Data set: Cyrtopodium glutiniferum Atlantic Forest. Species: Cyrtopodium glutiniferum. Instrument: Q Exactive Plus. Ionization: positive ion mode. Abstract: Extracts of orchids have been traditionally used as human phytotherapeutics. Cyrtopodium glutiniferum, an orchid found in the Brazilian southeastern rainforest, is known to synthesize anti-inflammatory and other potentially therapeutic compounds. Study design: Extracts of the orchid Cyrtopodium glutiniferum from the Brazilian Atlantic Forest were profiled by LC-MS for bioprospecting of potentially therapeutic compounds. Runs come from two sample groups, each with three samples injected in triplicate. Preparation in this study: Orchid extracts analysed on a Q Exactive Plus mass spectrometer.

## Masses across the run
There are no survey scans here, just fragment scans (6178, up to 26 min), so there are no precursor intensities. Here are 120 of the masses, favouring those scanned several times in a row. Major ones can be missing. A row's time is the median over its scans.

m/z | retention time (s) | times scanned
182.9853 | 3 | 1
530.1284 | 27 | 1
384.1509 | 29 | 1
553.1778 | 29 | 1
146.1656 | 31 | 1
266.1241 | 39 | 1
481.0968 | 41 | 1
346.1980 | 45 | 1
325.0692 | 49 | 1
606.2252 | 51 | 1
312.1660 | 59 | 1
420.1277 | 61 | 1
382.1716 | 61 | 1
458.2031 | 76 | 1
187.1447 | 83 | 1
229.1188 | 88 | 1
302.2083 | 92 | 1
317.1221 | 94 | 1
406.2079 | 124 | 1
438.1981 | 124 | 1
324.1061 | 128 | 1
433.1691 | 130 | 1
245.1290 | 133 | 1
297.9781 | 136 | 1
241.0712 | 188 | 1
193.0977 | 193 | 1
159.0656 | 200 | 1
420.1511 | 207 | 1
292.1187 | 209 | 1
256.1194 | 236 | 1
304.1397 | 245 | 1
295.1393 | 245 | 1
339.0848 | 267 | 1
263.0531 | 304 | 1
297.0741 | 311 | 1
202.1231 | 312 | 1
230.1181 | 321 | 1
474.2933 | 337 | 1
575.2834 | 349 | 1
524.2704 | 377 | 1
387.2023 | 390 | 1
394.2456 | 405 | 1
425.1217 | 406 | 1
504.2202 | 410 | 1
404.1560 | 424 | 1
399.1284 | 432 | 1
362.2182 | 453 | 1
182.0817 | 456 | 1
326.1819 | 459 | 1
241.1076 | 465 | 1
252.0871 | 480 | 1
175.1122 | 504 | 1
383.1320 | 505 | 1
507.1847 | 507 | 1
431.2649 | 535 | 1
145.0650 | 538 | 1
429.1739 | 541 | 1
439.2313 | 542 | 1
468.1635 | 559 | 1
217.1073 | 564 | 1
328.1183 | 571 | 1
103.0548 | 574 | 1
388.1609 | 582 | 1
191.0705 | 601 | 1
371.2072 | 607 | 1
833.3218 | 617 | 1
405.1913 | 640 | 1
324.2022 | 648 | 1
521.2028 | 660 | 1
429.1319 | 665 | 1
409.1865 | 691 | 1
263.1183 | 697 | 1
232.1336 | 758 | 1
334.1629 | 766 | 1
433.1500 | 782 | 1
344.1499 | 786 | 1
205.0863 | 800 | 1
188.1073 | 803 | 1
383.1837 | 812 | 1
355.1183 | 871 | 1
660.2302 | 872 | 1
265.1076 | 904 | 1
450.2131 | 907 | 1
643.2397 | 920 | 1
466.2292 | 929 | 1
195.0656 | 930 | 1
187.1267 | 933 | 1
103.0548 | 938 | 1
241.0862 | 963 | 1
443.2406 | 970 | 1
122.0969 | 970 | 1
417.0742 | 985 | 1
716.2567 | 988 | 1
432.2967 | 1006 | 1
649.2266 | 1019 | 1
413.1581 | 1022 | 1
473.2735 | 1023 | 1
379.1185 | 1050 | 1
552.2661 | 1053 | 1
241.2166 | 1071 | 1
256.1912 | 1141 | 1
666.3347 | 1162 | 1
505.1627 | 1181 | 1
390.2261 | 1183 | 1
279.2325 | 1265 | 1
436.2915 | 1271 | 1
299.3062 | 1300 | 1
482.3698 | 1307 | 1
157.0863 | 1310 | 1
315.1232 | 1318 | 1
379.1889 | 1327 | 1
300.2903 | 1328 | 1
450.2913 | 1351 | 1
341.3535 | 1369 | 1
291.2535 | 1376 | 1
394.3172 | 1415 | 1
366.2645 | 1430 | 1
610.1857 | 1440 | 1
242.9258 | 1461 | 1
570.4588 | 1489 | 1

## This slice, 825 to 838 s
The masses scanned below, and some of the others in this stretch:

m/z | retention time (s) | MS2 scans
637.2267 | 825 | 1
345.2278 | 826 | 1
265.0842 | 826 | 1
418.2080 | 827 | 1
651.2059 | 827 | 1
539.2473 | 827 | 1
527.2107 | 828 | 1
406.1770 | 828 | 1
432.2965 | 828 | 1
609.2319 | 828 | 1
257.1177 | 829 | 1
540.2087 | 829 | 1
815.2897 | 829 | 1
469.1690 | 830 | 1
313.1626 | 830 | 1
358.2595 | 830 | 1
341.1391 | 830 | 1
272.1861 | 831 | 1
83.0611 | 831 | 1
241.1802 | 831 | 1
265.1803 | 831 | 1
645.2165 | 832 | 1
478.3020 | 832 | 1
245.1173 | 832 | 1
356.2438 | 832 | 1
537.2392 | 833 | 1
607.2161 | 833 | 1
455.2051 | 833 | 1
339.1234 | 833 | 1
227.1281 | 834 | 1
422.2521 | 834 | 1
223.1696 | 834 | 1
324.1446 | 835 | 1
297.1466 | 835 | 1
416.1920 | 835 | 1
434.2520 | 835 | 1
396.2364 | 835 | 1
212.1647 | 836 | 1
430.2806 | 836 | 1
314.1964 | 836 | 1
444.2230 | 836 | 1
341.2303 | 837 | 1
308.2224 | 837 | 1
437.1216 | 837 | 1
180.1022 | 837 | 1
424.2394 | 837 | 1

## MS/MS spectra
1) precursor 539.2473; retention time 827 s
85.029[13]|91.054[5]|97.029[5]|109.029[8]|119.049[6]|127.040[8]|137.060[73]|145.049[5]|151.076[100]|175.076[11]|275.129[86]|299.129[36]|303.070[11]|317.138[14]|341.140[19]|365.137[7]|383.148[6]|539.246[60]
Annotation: Ranked ion formulas (unconfirmed): C31H39O6S+, score 0.35. Fragments with one fitting formula: 127.040 C6H7O3+, 109.029 C6H5O2+, 85.029 C4H5O2+.

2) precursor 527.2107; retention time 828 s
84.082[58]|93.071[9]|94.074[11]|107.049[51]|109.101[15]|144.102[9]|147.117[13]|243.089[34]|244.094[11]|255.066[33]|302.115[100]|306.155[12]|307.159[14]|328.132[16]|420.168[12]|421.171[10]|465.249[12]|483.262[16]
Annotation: Fragments with one fitting formula: 147.117 C11H15+, 109.101 C8H13+, 107.049 C7H7O+, 93.071 C7H9+, 84.082 C5H10N+. Often a marker: 84.082 (lysine or pipecolate immonium); isomers are possible.

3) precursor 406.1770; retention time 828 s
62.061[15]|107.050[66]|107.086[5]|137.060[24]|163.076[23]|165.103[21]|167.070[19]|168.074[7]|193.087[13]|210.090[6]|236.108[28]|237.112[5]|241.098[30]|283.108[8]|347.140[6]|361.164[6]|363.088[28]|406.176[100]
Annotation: C23H24N3O4+; most likely C23H23N3O4 as [M+H]+. No structure assigned. Confidence 0.78.
Fragment ions: 62.061 C2H8NO+; 107.050 C7H7O+; 107.086 C8H11+; 137.060 C8H9O2+; 163.076 C10H11O2+; 165.103 C9H13N2O+; 167.070 C9H11O3+; 193.087 C11H13O3+; 236.108 C16H14NO+; 241.098 C14H13N2O2+; 347.140 C21H19N2O3+ (C2H5NO lost); 406.176 C23H24N3O4+ precursor

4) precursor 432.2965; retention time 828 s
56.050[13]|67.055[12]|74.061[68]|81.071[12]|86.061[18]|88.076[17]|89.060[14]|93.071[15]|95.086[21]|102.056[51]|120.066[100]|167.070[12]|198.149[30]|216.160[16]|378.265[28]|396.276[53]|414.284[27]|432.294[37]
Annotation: C22H42NO7+; most likely C22H41NO7 as [M+H]+. No structure assigned. Confidence 0.93. Class: Carboxylic acids and derivatives.
Fragment ions: 56.050 C3H6N+; 67.055 C5H7+; 74.061 C3H8NO+; 81.071 C6H9+; 86.061 C4H8NO+; 88.076 C4H10NO+; 89.060 C4H9O2+; 93.071 C7H9+; 95.086 C7H11+; 102.056 C4H8NO2+; 120.066 C4H10NO3+; 167.070 C9H11O3+; 198.149 C11H20NO2+; 216.160 C11H22NO3+; 396.276 C22H38NO5+ (2 H2O lost); 432.294 C22H42NO7+ precursor

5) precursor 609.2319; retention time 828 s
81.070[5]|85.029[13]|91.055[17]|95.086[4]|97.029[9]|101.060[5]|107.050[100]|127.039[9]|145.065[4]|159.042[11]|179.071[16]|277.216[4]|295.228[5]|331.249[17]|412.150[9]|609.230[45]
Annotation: Best ion formula, uncertain: C31H38NaO11+. Confidence 0.59.
Fragment ions: 81.070 C6H9+; 85.029 C4H5O2+; 91.055 C7H7+; 95.086 C7H11+; 97.029 C5H5O2+; 101.060 C5H9O2+; 107.050 C7H7O+; 127.039 C6H7O3+; 145.065 C10H9O+; 159.042 C8H8NaO2+; 179.071 C10H11O3+; 277.216 C16H30NaO2+; 295.228 C18H31O3+; 609.230 C31H38NaO11+ precursor

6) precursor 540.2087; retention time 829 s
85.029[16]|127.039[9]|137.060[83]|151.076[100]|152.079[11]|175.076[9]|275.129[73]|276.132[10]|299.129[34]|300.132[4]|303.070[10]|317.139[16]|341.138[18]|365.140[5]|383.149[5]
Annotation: C25H34NO12+; most likely C25H30O12 as [M+NH4]+. No structure assigned. Confidence 0.99. Class: Stilbenes.
Fragment ions: 85.029 C4H5O2+; 127.039 C6H7O3+; 137.060 C8H9O2+; 151.076 C9H11O2+; 175.076 C11H11O2+; 275.129 C16H19O4+; 299.129 C18H19O4+; 365.140 C22H21O5+

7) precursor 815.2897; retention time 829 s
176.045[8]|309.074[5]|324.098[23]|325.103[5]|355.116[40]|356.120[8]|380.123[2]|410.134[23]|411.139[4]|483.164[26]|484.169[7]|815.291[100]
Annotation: Best ion formula, uncertain: C42H48NaO15+. Confidence 0.54.
Fragment ions: 176.045 C8H9NaO3+•; 324.098 C17H17NaO5+•; 355.116 C18H20NaO6+; 483.164 C24H28NaO9+; 815.291 C42H48NaO15+ precursor

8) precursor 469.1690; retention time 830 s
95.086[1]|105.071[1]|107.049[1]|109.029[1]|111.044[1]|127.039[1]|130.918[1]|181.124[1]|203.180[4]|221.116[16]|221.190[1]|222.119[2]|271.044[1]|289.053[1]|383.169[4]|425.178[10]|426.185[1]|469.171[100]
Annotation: C20H30NaO11+; most likely C20H30O11 as [M+Na]+. No structure assigned. Confidence 0.96.
Fragment ions: 95.086 C7H11+; 105.071 C8H9+; 107.049 C7H7O+; 109.029 C6H5O2+; 111.044 C6H7O2+; 127.039 C6H7O3+; 203.180 C15H23+; 221.116 C11H18NaO3+; 271.044 C9H12NaO8+; 383.169 C17H28NaO8+ (C3H2O3 lost); 469.171 C20H30NaO11+ precursor

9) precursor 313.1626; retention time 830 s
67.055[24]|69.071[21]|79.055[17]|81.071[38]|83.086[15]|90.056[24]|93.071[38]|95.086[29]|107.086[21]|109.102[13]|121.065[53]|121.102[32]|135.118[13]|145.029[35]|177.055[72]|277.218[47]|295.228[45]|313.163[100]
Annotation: Best ion formula, uncertain: C14H26NaO6+. Confidence 0.59.
Fragment ions: 67.055 C5H7+; 69.071 C5H9+; 79.055 C6H7+; 81.071 C6H9+; 83.086 C6H11+; 93.071 C7H9+; 95.086 C7H11+; 107.086 C8H11+; 109.102 C8H13+; 121.065 C8H9O+; 121.102 C9H13+; 135.118 C10H15+; 313.163 C14H26NaO6+ precursor

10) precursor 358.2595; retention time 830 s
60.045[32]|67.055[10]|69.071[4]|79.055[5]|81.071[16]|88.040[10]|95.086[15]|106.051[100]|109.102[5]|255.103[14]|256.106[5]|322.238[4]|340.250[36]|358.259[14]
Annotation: C19H36NO5+; most likely C19H35NO5 as [M+H]+. No structure assigned. Confidence 0.96. Class: Carboxylic acids and derivatives.
Fragment ions: 60.045 C2H6NO+; 67.055 C5H7+; 69.071 C5H9+; 79.055 C6H7+; 81.071 C6H9+; 88.040 C3H6NO2+; 95.086 C7H11+; 106.051 C3H8NO3+; 109.102 C8H13+; 340.250 C19H34NO4+ (H2O lost); 358.259 C19H36NO5+ precursor

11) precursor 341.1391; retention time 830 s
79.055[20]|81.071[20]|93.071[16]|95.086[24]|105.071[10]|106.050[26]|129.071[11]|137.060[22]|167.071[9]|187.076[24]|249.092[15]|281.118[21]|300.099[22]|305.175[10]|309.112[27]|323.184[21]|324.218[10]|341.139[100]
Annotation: Ion formula C20H21O5+; adduct and structure open. Confidence 0.91.
Fragment ions: 79.055 C6H7+; 81.071 C6H9+; 93.071 C7H9+; 95.086 C7H11+; 105.071 C8H9+; 129.071 C10H9+; 137.060 C8H9O2+; 167.071 C9H11O3+; 187.076 C12H11O2+; 249.092 C17H13O2+ (C3H8O3 lost); 281.118 C18H17O3+ (C2H4O2 lost); 341.139 C20H21O5+ precursor

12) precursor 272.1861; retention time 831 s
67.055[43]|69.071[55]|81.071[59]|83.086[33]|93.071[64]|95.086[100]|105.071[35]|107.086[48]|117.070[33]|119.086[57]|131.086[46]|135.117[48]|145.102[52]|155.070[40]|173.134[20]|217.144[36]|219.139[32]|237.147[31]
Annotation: C14H26NO4+; most likely C14H22O4 as [M+NH4]+. No structure assigned. Confidence 0.96.
Fragment ions: 67.055 C5H7+; 69.071 C5H9+; 81.071 C6H9+; 83.086 C6H11+; 93.071 C7H9+; 95.086 C7H11+; 105.071 C8H9+; 107.086 C8H11+; 117.070 C9H9+; 119.086 C9H11+; 131.086 C10H11+; 135.117 C10H15+; 145.102 C11H13+; 155.070 C8H11O3+; 173.134 C13H17+; 217.144 C11H21O4+ (C3H5N lost); 219.139 C14H19O2+ (2 H2O + NH3 lost)

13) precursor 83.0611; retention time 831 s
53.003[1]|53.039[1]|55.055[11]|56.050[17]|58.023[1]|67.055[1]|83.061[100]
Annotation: Neutral losses: HCN to 56.050. Fragments with one fitting formula: 53.039 C4H5+.

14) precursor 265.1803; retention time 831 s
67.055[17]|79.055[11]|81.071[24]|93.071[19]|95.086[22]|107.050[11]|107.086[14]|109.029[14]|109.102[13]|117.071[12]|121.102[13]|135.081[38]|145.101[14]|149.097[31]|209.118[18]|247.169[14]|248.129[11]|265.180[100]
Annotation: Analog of 4,4a-Dimethyl-6-prop-1-en-2-yl-1,3,4,5,6,7-hexahydronaphthalen-2-one (C=C(C)C1CC=C2CC(=O)CC(C)C2(C)C1); mass difference +46.0055, +CH2O2. Formula C16H24O3, [M+H]+. The scaffold is a hypothesis.
Fragment ions: 67.055 C5H7+; 79.055 C6H7+; 81.071 C6H9+; 93.071 C7H9+; 95.086 C7H11+; 107.050 C7H7O+; 107.086 C8H11+; 109.102 C8H13+; 117.071 C9H9+; 121.102 C9H13+; 135.081 C9H11O+; 145.101 C11H13+; 149.097 C10H13O+; 209.118 C12H17O3+ (C4H8 lost); 265.180 C16H25O3+ precursor

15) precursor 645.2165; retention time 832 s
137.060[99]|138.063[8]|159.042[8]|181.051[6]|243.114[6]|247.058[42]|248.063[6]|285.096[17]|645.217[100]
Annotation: C30H38NaO14+; most likely C30H38O14 as [M+Na]+. No structure assigned. Confidence 0.96.
Fragment ions: 137.060 C8H9O2+; 159.042 C8H8NaO2+; 181.051 C9H9O4+; 247.058 C11H12NaO5+; 285.096 C11H18NaO7+; 645.217 C30H38NaO14+ precursor

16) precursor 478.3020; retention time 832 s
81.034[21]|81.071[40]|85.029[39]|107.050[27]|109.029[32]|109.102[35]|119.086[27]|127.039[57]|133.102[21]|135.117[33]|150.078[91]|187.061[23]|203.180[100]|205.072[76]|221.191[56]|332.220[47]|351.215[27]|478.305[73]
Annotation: Ion formula C23H44NO9+; adduct and structure open. Confidence 0.99.
Fragment ions: 81.034 C5H5O+; 81.071 C6H9+; 85.029 C4H5O2+; 107.050 C7H7O+; 109.029 C6H5O2+; 109.102 C8H13+; 119.086 C9H11+; 127.039 C6H7O3+; 133.102 C10H13+; 135.117 C10H15+; 150.078 C5H12NO4+; 187.061 C8H11O5+; 203.180 C15H23+; 205.072 C8H13O6+; 221.191 C15H25O+; 478.305 C23H44NO9+ precursor

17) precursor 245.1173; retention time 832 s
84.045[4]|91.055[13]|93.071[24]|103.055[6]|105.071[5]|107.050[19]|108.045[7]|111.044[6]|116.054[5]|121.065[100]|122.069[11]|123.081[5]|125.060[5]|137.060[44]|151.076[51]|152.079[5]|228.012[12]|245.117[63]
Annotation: Fragments with one fitting formula: 121.065 C8H9O+, 111.044 C6H7O2+, 108.045 C6H6NO+, 107.050 C7H7O+, 103.055 C8H7+, 93.071 C7H9+, 91.055 C7H7+.

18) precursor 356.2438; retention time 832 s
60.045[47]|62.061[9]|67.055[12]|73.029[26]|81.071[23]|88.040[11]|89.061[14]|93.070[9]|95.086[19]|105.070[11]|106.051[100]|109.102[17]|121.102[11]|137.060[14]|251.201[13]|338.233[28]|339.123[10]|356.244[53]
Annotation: C19H34NO5+; most likely C19H33NO5 as [M+H]+. No structure assigned. Confidence 0.82. Class: Carboxylic acids and derivatives.
Fragment ions: 60.045 C2H6NO+; 62.061 C2H8NO+; 67.055 C5H7+; 73.029 C3H5O2+; 81.071 C6H9+; 88.040 C3H6NO2+; 93.070 C7H9+; 95.086 C7H11+; 105.070 C8H9+; 106.051 C3H8NO3+; 109.102 C8H13+; 121.102 C9H13+; 137.060 C8H9O2+; 356.244 C19H34NO5+ precursor

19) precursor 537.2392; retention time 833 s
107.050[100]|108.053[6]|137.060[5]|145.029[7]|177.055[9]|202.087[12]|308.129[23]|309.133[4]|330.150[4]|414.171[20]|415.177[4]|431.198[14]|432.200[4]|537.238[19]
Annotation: C33H33N2O5+; most likely C33H32N2O5 as [M+H]+. No structure assigned. Confidence 0.91.
Fragment ions: 107.050 C7H7O+; 137.060 C8H9O2+; 145.029 C9H5O2+; 177.055 C10H9O3+; 202.087 C12H12NO2+; 308.129 C19H18NO3+; 330.150 C22H20NO2+; 414.171 C26H24NO4+; 431.198 C26H27N2O4+; 537.238 C33H33N2O5+ precursor

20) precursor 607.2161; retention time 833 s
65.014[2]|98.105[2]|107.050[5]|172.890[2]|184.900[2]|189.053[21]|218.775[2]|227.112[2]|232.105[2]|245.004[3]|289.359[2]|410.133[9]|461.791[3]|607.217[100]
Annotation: C31H36NaO11+; most likely C31H36O11 as [M+Na]+. No structure assigned. A better scan would help confirm this. Confidence 0.91.
Fragment ions: 107.050 C7H7O+; 189.053 C9H10NaO3+; 607.217 C31H36NaO11+ precursor

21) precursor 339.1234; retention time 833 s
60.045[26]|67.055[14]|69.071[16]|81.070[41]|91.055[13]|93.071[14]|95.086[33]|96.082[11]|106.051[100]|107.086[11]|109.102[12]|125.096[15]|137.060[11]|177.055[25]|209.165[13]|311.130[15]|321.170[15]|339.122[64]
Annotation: Ion formula C20H19O5+; adduct and structure open. This ion alone may not settle the call. Confidence 0.92.
Fragment ions: 67.055 C5H7+; 69.071 C5H9+; 81.070 C6H9+; 91.055 C7H7+; 93.071 C7H9+; 95.086 C7H11+; 107.086 C8H11+; 109.102 C8H13+; 125.096 C8H13O+; 137.060 C8H9O2+; 177.055 C10H9O3+; 311.130 C19H19O4+ (CO lost); 339.122 C20H19O5+ precursor

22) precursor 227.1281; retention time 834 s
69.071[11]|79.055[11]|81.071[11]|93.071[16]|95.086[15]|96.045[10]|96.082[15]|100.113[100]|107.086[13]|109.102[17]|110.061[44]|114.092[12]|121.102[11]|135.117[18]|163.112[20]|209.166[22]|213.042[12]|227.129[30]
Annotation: Best ion formula, uncertain: C12H19O4+.

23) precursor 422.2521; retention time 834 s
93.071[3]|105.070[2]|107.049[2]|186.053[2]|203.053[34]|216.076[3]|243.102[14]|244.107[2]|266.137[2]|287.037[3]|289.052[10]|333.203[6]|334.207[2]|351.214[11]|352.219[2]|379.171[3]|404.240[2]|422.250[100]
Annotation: Fragments with one fitting formula: 105.070 C8H9+, 93.071 C7H9+.

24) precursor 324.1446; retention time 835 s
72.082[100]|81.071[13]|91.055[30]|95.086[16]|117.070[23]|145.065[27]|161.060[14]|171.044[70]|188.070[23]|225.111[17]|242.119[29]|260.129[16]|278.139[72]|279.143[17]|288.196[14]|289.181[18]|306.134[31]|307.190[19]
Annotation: C16H22NO6+; most likely C16H21NO6 as [M+H]+. No structure assigned. Confidence 0.98.
Fragment ions: 72.082 C4H10N+; 81.071 C6H9+; 91.055 C7H7+; 95.086 C7H11+; 117.070 C9H9+; 145.065 C10H9O+; 161.060 C10H9O2+; 171.044 C11H7O2+; 242.119 C15H16NO2+; 260.129 C15H18NO3+ (CH2O2 + H2O lost); 278.139 C15H20NO4+ (CH2O2 lost)

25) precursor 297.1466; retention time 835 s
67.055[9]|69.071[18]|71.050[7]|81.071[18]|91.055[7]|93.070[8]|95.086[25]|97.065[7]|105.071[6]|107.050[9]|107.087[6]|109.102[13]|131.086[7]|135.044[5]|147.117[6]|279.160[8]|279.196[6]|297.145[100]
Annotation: Ranked ion formulas (unconfirmed): C12H26O6P+, score 0.47. Fragments with one fitting formula: 131.086 C10H11+, 107.087 C8H11+, 107.050 C7H7O+, 105.071 C8H9+, 97.065 C6H9O+, 95.086 C7H11+, 93.070 C7H9+, 91.055 C7H7+, 81.071 C6H9+, 69.071 C5H9+, 67.055 C5H7+. Often a marker: 91.055 (benzyl or tropylium); isomers are possible.

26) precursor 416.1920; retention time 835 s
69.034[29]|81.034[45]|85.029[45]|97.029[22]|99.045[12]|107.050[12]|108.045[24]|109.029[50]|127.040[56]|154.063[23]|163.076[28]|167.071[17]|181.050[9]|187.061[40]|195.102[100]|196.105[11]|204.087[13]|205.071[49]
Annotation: Ion formula C19H30NO9+; adduct and structure open. Confidence 1.00.
Fragment ions: 69.034 C4H5O+; 81.034 C5H5O+; 85.029 C4H5O2+; 97.029 C5H5O2+; 99.045 C5H7O2+; 107.050 C7H7O+; 109.029 C6H5O2+; 127.040 C6H7O3+; 154.063 C8H10O3+•; 163.076 C10H11O2+; 167.071 C9H11O3+; 181.050 C9H9O4+; 187.061 C8H11O5+; 195.102 C11H15O3+; 204.087 C8H14NO5+; 205.071 C8H13O6+

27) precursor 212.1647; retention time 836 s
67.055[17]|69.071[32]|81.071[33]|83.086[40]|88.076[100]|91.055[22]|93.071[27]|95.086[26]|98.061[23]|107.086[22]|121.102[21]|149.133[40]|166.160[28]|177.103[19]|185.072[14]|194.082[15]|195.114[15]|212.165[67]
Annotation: Ion formula C12H22NO2+; adduct and structure open. Confidence 1.00.
Fragment ions: 67.055 C5H7+; 69.071 C5H9+; 81.071 C6H9+; 83.086 C6H11+; 88.076 C4H10NO+; 91.055 C7H7+; 93.071 C7H9+; 95.086 C7H11+; 98.061 C5H8NO+; 107.086 C8H11+; 121.102 C9H13+ (C3H9NO2 lost); 149.133 C11H17+ (CH5NO2 lost); 166.160 C11H20N+ (CH2O2 lost); 212.165 C12H22NO2+ precursor

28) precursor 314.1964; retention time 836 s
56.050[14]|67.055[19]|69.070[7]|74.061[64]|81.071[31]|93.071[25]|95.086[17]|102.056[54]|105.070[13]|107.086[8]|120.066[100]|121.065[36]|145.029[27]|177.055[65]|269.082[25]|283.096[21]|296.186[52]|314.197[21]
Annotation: Ion formula C16H28NO5+; adduct and structure open. Confidence 0.99.
Fragment ions: 56.050 C3H6N+; 67.055 C5H7+; 69.070 C5H9+; 74.061 C3H8NO+; 81.071 C6H9+; 93.071 C7H9+; 95.086 C7H11+; 102.056 C4H8NO2+; 105.070 C8H9+; 107.086 C8H11+; 120.066 C4H10NO3+; 121.065 C8H9O+; 145.029 C9H5O2+; 296.186 C16H26NO4+ (H2O lost); 314.197 C16H28NO5+ precursor

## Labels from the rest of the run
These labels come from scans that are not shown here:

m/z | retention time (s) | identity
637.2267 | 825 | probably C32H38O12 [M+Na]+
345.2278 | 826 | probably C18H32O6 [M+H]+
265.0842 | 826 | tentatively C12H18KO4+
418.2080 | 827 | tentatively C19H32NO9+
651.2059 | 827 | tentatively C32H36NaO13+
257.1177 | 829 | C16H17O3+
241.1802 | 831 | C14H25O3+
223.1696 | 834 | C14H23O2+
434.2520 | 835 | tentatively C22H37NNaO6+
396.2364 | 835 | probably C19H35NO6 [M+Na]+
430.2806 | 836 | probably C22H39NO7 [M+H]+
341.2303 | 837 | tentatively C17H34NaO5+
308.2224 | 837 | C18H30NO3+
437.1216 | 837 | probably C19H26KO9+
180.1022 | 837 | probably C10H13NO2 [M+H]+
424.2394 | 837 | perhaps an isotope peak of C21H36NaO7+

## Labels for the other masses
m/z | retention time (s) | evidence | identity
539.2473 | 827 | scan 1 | no label
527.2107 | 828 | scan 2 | no label
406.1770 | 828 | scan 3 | probably C23H23N3O4 [M+H]+
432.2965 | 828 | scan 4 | probably C22H41NO7 [M+H]+
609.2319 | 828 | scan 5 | tentatively C31H38NaO11+
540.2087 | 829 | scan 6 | probably C25H30O12 [M+NH4]+
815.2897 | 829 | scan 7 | tentatively C42H48NaO15+
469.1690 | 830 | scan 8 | probably C20H30O11 [M+Na]+
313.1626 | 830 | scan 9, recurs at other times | tentatively C14H26NaO6+ (perhaps background, or a peak's tail)
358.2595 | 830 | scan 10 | probably C19H35NO5 [M+H]+
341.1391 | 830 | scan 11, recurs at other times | C20H21O5+ (perhaps background, or a peak's tail)
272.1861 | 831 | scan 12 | probably C14H22O4 [M+NH4]+
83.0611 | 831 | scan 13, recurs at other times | no label (perhaps background, or a peak's tail)
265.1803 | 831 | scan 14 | probably C16H24O3 [M+H]+
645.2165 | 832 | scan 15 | probably C30H38O14 [M+Na]+
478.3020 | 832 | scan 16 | C23H44NO9+
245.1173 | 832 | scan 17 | no label
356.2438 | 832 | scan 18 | probably C19H33NO5 [M+H]+
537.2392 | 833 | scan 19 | probably C33H32N2O5 [M+H]+
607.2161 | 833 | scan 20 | probably C31H36O11 [M+Na]+
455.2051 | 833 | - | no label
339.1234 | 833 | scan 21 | probably C20H19O5+
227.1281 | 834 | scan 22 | tentatively C12H19O4+
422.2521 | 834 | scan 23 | no label
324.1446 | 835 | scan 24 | probably C16H21NO6 [M+H]+
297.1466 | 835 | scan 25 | no label
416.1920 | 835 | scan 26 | C19H30NO9+
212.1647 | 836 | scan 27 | C12H22NO2+
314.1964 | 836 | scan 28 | C16H28NO5+
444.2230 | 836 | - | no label